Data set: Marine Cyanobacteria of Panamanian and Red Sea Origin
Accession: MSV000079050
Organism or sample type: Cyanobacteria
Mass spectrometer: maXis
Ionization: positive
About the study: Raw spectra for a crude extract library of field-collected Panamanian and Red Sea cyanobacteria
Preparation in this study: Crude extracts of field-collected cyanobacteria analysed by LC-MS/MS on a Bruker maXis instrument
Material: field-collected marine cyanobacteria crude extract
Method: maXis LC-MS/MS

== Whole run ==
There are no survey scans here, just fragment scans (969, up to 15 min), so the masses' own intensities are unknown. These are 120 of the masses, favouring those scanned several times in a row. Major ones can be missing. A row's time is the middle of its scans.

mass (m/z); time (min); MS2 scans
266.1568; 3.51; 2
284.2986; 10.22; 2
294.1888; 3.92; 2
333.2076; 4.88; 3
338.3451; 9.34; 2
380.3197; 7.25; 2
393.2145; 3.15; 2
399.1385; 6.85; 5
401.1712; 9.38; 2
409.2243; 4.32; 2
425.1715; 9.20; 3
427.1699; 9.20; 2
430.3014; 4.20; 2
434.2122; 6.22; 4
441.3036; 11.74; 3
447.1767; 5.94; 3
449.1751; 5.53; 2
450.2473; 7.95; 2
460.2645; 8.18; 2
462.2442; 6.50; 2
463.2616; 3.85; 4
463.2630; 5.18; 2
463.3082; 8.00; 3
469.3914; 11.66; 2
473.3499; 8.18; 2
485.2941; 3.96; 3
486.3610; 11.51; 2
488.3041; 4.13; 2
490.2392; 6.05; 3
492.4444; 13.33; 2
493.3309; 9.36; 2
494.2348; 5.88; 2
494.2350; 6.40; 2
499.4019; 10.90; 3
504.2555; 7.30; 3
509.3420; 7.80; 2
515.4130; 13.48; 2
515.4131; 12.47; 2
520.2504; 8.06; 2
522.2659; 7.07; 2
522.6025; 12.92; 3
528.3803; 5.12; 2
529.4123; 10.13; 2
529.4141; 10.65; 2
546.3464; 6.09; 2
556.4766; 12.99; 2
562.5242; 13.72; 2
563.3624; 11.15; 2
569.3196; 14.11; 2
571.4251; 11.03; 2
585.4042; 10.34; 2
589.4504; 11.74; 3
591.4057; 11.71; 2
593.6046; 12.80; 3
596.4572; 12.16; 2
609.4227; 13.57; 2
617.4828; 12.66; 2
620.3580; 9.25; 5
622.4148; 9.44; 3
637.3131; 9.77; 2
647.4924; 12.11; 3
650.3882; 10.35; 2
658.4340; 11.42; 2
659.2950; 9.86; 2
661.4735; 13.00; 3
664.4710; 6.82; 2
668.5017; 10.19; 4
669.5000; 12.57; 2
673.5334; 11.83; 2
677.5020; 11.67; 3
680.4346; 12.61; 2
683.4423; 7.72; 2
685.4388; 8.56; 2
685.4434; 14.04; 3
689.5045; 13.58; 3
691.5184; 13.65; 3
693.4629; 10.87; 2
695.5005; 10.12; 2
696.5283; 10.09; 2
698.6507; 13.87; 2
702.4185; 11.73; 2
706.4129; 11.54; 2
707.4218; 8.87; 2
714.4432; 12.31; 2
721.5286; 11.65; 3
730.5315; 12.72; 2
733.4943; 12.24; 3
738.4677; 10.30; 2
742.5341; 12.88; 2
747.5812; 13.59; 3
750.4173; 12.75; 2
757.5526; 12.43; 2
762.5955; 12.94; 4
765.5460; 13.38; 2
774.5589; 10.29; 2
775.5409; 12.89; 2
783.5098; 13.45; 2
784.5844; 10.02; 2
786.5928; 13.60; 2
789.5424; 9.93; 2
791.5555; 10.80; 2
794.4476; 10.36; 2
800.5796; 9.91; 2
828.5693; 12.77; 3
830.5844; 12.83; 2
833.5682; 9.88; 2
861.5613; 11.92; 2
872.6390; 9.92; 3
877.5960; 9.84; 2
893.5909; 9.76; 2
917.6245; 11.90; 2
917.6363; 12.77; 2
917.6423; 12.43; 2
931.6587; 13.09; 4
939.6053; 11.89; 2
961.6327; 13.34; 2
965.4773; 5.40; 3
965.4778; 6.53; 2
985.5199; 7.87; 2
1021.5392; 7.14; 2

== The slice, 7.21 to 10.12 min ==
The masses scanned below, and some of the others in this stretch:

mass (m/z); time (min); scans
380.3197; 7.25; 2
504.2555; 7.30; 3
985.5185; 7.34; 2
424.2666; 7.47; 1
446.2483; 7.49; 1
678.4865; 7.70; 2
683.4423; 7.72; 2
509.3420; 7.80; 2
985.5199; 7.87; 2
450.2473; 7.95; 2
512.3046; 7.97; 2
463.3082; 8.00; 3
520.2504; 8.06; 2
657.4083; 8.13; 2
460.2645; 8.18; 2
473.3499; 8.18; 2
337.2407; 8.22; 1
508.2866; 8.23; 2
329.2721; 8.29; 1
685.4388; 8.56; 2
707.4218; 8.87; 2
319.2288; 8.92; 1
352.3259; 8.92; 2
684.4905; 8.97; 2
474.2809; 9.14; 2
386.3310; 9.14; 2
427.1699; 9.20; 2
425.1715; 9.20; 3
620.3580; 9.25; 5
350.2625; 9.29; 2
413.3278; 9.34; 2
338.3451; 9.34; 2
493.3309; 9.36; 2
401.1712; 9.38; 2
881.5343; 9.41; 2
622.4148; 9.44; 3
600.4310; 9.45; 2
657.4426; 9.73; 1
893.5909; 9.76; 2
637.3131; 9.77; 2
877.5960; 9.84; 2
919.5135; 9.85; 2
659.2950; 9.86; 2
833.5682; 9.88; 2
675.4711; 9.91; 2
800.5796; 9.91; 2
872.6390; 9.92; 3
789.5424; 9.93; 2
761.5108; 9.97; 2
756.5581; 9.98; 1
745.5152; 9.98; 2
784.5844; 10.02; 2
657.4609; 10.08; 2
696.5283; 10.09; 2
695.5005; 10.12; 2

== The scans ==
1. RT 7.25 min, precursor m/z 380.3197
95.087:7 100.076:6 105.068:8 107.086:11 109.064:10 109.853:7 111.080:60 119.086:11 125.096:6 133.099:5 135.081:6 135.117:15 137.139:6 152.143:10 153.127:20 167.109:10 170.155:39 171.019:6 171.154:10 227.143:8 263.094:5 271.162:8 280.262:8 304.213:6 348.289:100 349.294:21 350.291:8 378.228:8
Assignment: Tentative composition C23H42NO3+.
Peaks:
  348.289 C22H38NO2+ (CH4O lost)
  280.262 C18H34NO+
  170.155 C10H20NO+
  153.127 C10H17O+
  152.143 C10H18N+
  135.117 C10H15+
  135.081 C9H11O+
  133.099 C10H13+
  125.096 C8H13O+
  119.086 C9H11+
  111.080 C7H11O+
  109.064 C7H9O+
  107.086 C8H11+
  100.076 C5H10NO+
  95.087 C7H11+

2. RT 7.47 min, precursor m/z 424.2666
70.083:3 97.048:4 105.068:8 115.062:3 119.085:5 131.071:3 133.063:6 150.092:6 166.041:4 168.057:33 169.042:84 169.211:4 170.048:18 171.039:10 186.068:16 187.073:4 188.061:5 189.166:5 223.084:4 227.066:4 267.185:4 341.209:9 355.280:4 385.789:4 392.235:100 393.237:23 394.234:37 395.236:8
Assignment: [M+H]+ of C24H38ClNO3; a weak lead is Malyngamide K, CCCCCCCC(CC=CCCC(=O)NCC(=CCl)C1=CCCCC1=O)OC or something close to it. Class: Organooxygen compounds.
Peaks:
  392.235 C23H35ClNO2+ (CH4O lost)
  189.166 C14H21+
  186.068 C9H13ClNO+
  169.042 C9H10ClO+
  168.057 C9H11ClN+
  150.092 C9H12NO+
  133.063 C9H9O+
  119.085 C9H11+

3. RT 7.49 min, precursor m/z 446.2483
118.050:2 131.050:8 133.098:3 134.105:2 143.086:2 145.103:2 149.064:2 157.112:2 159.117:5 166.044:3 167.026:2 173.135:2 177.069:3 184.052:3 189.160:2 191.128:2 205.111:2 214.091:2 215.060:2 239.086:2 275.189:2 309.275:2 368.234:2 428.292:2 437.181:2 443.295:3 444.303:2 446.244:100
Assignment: Elutes with scan 2, and together they fit one molecule, C24H38ClNO3, as [M+H]+ there and [M+Na]+ here. [M+Na]+ of C24H38ClNO3; a weak lead is Malyngamide K, CCCCCCCC(CC=CCCC(=O)NCC(=CCl)C1=CCCCC1=O)OC or something close to it. Another ion of the same compound would help confirm this.
Peaks:
  446.244 precursor
  167.026 C9H8ClO+
  159.117 C12H15+
  145.103 C11H13+
  143.086 C11H11+
  131.050 C9H7O+
  118.050 C4H8NO3+

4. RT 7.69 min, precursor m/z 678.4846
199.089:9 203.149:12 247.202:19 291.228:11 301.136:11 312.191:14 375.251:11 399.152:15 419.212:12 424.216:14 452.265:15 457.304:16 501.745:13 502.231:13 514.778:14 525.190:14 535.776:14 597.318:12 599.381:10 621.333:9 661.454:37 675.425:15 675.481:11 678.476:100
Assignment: Tentative composition C35H68NO11+. A better scan would help confirm this.

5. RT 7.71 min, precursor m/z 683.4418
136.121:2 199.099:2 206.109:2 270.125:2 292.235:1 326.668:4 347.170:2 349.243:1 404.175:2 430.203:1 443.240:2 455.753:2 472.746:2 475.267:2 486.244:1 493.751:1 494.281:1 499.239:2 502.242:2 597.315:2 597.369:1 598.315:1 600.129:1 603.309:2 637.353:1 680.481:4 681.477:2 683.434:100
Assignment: Tentative composition C35H64NaO11+. Another ion of the same compound would help confirm this.

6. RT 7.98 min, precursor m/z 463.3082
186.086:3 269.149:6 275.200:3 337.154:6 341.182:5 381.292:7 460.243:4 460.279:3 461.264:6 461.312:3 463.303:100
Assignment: Tentative composition C27H43O6+. A better scan would help confirm this.

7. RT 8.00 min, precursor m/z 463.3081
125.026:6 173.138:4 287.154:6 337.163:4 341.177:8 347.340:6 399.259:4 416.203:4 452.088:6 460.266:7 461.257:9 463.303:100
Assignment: Tentative composition C27H43O6+. A better scan would help confirm this.

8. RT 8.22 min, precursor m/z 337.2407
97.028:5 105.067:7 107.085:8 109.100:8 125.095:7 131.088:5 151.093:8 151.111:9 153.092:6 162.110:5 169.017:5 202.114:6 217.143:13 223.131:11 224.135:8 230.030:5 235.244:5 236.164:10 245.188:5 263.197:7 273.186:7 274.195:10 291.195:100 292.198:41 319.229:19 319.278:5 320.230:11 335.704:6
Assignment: Tentative composition C20H33O4+.
Peaks:
  319.229 C20H31O3+ (H2O lost)
  291.195 C18H27O3+ (C2H6O lost)
  273.186 C18H25O2+
  245.188 C17H25O+ (C3H8O3 lost)
  235.244 C17H31+
  223.131 C13H19O3+
  217.143 C11H21O4+
  153.092 C9H13O2+
  151.111 C10H15O+
  125.095 C8H13O+
  109.100 C8H13+
  107.085 C8H11+
  97.028 C5H5O2+

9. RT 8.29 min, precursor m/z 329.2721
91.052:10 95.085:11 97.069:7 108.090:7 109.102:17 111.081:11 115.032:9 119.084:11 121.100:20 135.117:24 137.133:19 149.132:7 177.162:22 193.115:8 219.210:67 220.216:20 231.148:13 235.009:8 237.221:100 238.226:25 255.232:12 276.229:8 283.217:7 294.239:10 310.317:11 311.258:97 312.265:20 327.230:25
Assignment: A weak lead: MG 16:1, C19H36O4, [M+H]+.
Peaks:
  311.258 C19H35O3+ (H2O lost)
  255.232 C16H31O2+ (C3H6O2 lost)
  237.221 C16H29O+ (C3H8O3 lost)
  219.210 C16H27+
  177.162 C13H21+
  149.132 C11H17+
  137.133 C10H17+
  135.117 C10H15+
  121.100 C9H13+
  119.084 C9H11+
  111.081 C7H11O+
  109.102 C8H13+
  95.085 C7H11+

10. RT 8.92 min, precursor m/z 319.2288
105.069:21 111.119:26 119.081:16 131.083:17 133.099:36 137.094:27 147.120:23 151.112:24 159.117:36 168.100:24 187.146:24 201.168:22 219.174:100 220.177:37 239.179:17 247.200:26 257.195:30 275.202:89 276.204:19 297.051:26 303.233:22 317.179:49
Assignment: Tentative composition C20H31O3+. A better scan would help confirm this.

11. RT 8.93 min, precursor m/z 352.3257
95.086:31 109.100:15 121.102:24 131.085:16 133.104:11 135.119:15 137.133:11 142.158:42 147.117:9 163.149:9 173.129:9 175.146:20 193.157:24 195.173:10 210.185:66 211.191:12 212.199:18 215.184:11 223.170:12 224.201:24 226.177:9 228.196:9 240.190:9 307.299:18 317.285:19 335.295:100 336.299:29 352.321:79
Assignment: Likely formula C22H41NO2 ([M+H]+, ion C22H42NO2+).
Peaks:
  352.321 precursor
  335.295 C22H39O2+ (NH3 lost)
  317.285 C22H37O+ (H2O + NH3 lost)
  307.299 C21H39O+ (CH3NO lost)
  228.196 C13H26NO2+
  224.201 C14H26NO+
  223.170 C14H23O2+
  212.199 C13H26NO+
  210.185 C13H24NO+
  195.173 C13H23O+
  193.157 C13H21O+
  175.146 C13H19+
  163.149 C12H19+
  147.117 C11H15+
  142.158 C9H20N+
  137.133 C10H17+
  131.085 C10H11+
  121.102 C9H13+
  109.100 C8H13+
  95.086 C7H11+

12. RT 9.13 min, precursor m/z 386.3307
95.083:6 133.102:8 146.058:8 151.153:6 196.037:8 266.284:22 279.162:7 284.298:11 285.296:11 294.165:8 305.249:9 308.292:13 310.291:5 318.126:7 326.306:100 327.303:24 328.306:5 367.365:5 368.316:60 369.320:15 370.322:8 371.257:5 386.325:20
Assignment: The ion is C22H44NO4+. A better scan would help confirm this.
Peaks:
  386.325 precursor
  368.316 C22H42NO3+ (H2O lost)
  326.306 C20H40NO2+ (C2H4O2 lost)
  308.292 C20H38NO+ (C2H6O3 lost)
  305.249 C20H33O2+
  284.298 C18H38NO+
  266.284 C18H36N+
  133.102 C10H13+

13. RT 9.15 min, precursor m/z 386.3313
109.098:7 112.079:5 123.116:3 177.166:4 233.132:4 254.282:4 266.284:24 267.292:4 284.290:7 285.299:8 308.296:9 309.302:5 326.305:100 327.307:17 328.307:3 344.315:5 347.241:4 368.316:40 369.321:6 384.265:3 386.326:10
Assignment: The ion is C22H44NO4+.
Peaks:
  386.326 precursor
  368.316 C22H42NO3+ (H2O lost)
  344.315 C20H42NO3+ (C2H2O lost)
  326.305 C20H40NO2+ (C2H4O2 lost)
  308.296 C20H38NO+ (C2H6O3 lost)
  266.284 C18H36N+

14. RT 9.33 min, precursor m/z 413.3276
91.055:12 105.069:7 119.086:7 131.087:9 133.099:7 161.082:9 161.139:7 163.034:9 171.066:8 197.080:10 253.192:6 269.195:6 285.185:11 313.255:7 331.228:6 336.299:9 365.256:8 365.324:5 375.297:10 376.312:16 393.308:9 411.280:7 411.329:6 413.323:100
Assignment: Tentative composition C22H46NaO5+. Another ion of the same compound would help confirm this.

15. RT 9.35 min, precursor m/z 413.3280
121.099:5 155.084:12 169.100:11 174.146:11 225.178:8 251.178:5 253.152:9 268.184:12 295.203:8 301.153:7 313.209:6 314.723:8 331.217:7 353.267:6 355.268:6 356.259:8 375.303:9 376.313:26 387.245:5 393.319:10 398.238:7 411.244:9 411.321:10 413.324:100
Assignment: Tentative composition C22H46NaO5+. Another ion of the same compound would help confirm this.

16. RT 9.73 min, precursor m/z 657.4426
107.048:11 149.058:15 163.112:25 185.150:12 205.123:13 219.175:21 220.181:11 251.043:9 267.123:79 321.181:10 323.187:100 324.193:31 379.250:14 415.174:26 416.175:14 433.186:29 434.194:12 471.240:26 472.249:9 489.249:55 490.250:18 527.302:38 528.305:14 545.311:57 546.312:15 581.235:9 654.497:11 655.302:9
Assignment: Tentative composition C39H61O8+. A better scan would help confirm this.
Structure candidates for C39H60O8 [M+H]+, most likely first:
  CC(C)(C)c1cc(CCC(=O)OCC(CO)(CO)COC(=O)CCc2cc(C(C)(C)C)c(O)c(C(C)(C)C)c2)cc(C(C)(C)C)c1O 0.36
  CC(C)(C)c1cc(CCC(=O)OCC(C)(COC(=O)CCc2cc(C(C)(C)C)c(O)c(C(C)(C)C)c2)C(O)O)cc(C(C)(C)C)c1O 0.03
  other 0.61
Peaks:
  545.311 C31H45O8+
  527.302 C31H43O7+
  489.249 C27H37O8+
  471.240 C27H35O7+
  433.186 C23H29O8+
  415.174 C23H27O7+
  379.250 C22H35O5+
  323.187 C18H27O5+
  267.123 C14H19O5+
  219.175 C15H23O+
  205.123 C13H17O2+
  163.112 C11H15O+
  107.048 C7H7O+

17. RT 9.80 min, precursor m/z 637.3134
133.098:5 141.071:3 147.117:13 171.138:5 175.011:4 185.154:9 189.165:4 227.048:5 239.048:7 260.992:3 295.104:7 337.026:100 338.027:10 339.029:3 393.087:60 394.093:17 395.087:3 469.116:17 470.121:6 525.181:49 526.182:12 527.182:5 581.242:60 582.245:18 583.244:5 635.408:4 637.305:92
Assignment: Tentative composition C33H51O8P2+.
Structure candidates for C33H50O8P2 [M+H]+, most likely first:
  CC(C)(C)c1ccc(OP2(=O)OCC3(CO2)COP(=O)(Oc2ccc(C(C)(C)C)cc2C(C)(C)C)OC3)c(C(C)(C)C)c1 0.47
  other 0.53
Peaks:
  637.305 precursor
  581.242 C29H43O8P2+ (C4H8 lost)
  525.181 C25H35O8P2+
  469.116 C21H27O8P2+
  393.087 C15H23O8P2+
  185.154 C11H21O2+
  171.138 C10H19O2+
  147.117 C11H15+

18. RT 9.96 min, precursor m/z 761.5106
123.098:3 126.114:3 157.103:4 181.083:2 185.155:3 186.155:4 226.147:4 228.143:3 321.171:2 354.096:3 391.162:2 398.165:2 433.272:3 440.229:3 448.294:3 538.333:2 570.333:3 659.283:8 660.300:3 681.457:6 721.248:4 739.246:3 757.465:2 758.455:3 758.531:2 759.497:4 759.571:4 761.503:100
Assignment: Tentative composition C42H75NaO8P+. Another ion of the same compound would help confirm this.

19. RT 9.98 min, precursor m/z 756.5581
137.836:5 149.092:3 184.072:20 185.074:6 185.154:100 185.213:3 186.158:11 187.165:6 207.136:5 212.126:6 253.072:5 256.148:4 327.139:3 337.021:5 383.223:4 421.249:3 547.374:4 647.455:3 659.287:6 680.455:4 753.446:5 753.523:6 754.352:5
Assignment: A weak lead: PC 34:3, C42H79NO8P, [M]+. A better scan would help confirm this.
Peaks:
  547.374 C29H56O7P+
  212.126 C11H18NO3+
  207.136 C13H19O2+
  185.154 C11H21O2+
  184.072 C5H15NO4P+

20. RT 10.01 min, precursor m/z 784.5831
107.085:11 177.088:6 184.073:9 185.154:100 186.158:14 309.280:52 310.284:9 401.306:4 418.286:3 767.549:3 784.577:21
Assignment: Tentative composition C44H83NO8P+.
Peaks:
  784.577 precursor
  309.280 C20H37O2+
  185.154 C11H21O2+
  184.073 C5H15NO4P+
  107.085 C8H11+

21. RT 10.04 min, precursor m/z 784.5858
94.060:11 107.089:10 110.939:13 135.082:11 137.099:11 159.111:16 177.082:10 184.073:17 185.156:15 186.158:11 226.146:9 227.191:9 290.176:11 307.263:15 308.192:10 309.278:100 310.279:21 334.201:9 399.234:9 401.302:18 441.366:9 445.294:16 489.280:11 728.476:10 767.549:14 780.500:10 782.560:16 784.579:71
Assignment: A weak lead: PC 36:3, C44H82NO8P, [M+H]+.
Peaks:
  784.579 precursor
  445.294 C20H46O8P+
  401.302 C26H41O3+
  334.201 C19H28NO4+
  309.278 C20H37O2+
  307.263 C20H35O2+
  290.176 C17H24NO3+
  226.146 C12H20NO3+
  184.073 C5H15NO4P+
  135.082 C9H11O+

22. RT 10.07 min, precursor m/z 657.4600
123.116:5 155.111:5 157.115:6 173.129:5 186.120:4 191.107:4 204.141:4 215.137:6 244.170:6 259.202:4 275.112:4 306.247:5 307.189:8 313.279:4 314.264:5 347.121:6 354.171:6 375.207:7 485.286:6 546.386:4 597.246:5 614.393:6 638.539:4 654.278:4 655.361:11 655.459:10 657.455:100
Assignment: Tentative composition C36H65O10+. A better scan would help confirm this.

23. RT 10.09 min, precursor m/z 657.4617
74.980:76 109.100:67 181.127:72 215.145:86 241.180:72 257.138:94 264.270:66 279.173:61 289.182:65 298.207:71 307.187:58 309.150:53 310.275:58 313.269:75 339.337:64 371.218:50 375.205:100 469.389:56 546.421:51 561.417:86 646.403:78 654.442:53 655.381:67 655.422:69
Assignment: Tentative composition C36H65O10+. A better scan would help confirm this.

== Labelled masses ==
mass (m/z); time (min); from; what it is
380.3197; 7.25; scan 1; tentatively C23H42NO3+
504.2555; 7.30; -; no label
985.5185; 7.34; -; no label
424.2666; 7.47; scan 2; tentatively Malyngamide K or an isomer, C24H38ClNO3 [M+H]+
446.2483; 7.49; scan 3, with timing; probably [M+Na]+ of the molecule that gives 424.2666 (tentatively Malyngamide K or an isomer)
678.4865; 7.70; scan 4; tentatively C35H68NO11+
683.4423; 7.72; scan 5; tentatively C35H64NaO11+
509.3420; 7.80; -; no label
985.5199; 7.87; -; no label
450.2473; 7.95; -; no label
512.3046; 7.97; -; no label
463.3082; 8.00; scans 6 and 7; tentatively C27H43O6+
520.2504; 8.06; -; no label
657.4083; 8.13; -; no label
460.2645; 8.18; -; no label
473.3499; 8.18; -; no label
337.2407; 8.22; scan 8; tentatively C20H33O4+
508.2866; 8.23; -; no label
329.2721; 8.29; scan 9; tentatively MG 16:1, C19H36O4 [M+H]+
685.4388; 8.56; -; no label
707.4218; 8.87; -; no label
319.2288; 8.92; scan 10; tentatively C20H31O3+
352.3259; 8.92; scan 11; probably C22H41NO2 [M+H]+
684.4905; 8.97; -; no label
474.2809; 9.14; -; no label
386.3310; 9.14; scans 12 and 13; probably C22H44NO4+
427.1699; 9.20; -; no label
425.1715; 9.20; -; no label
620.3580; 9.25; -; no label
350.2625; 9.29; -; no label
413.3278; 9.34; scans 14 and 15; tentatively C22H46NaO5+
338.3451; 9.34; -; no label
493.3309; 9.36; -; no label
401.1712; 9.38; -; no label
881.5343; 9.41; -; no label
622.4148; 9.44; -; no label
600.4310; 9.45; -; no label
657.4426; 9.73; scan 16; tentatively C39H61O8+
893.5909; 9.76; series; likely an ethoxylated polymer, one of a series with steps of C2H4O
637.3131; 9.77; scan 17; tentatively C33H51O8P2+
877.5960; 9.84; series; likely an ethoxylated polymer, one of a series with steps of C2H4O
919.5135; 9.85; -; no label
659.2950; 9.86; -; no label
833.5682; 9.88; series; likely an ethoxylated polymer, one of a series with steps of C2H4O
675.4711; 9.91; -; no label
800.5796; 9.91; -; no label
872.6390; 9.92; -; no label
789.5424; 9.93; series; likely an ethoxylated polymer, one of a series with steps of C2H4O
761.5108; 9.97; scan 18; tentatively C42H75NaO8P+, in a PEG-type series, so probably a contaminant
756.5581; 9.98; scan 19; tentatively PC 34:3, C42H79NO8P [M]+
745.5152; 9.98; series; likely an ethoxylated polymer, one of a series with steps of C2H4O
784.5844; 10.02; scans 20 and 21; tentatively PC 36:3, C44H82NO8P [M+H]+
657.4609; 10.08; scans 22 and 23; tentatively C36H65O10+, in a PEG-type series, so probably a contaminant
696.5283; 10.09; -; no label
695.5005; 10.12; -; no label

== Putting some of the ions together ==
- At 7.47 min, 2 masses probably come from one molecule, tentatively Malyngamide K or an isomer (C24H38ClNO3): 424.2666 [M+H]+ and 446.2483 [M+Na]+.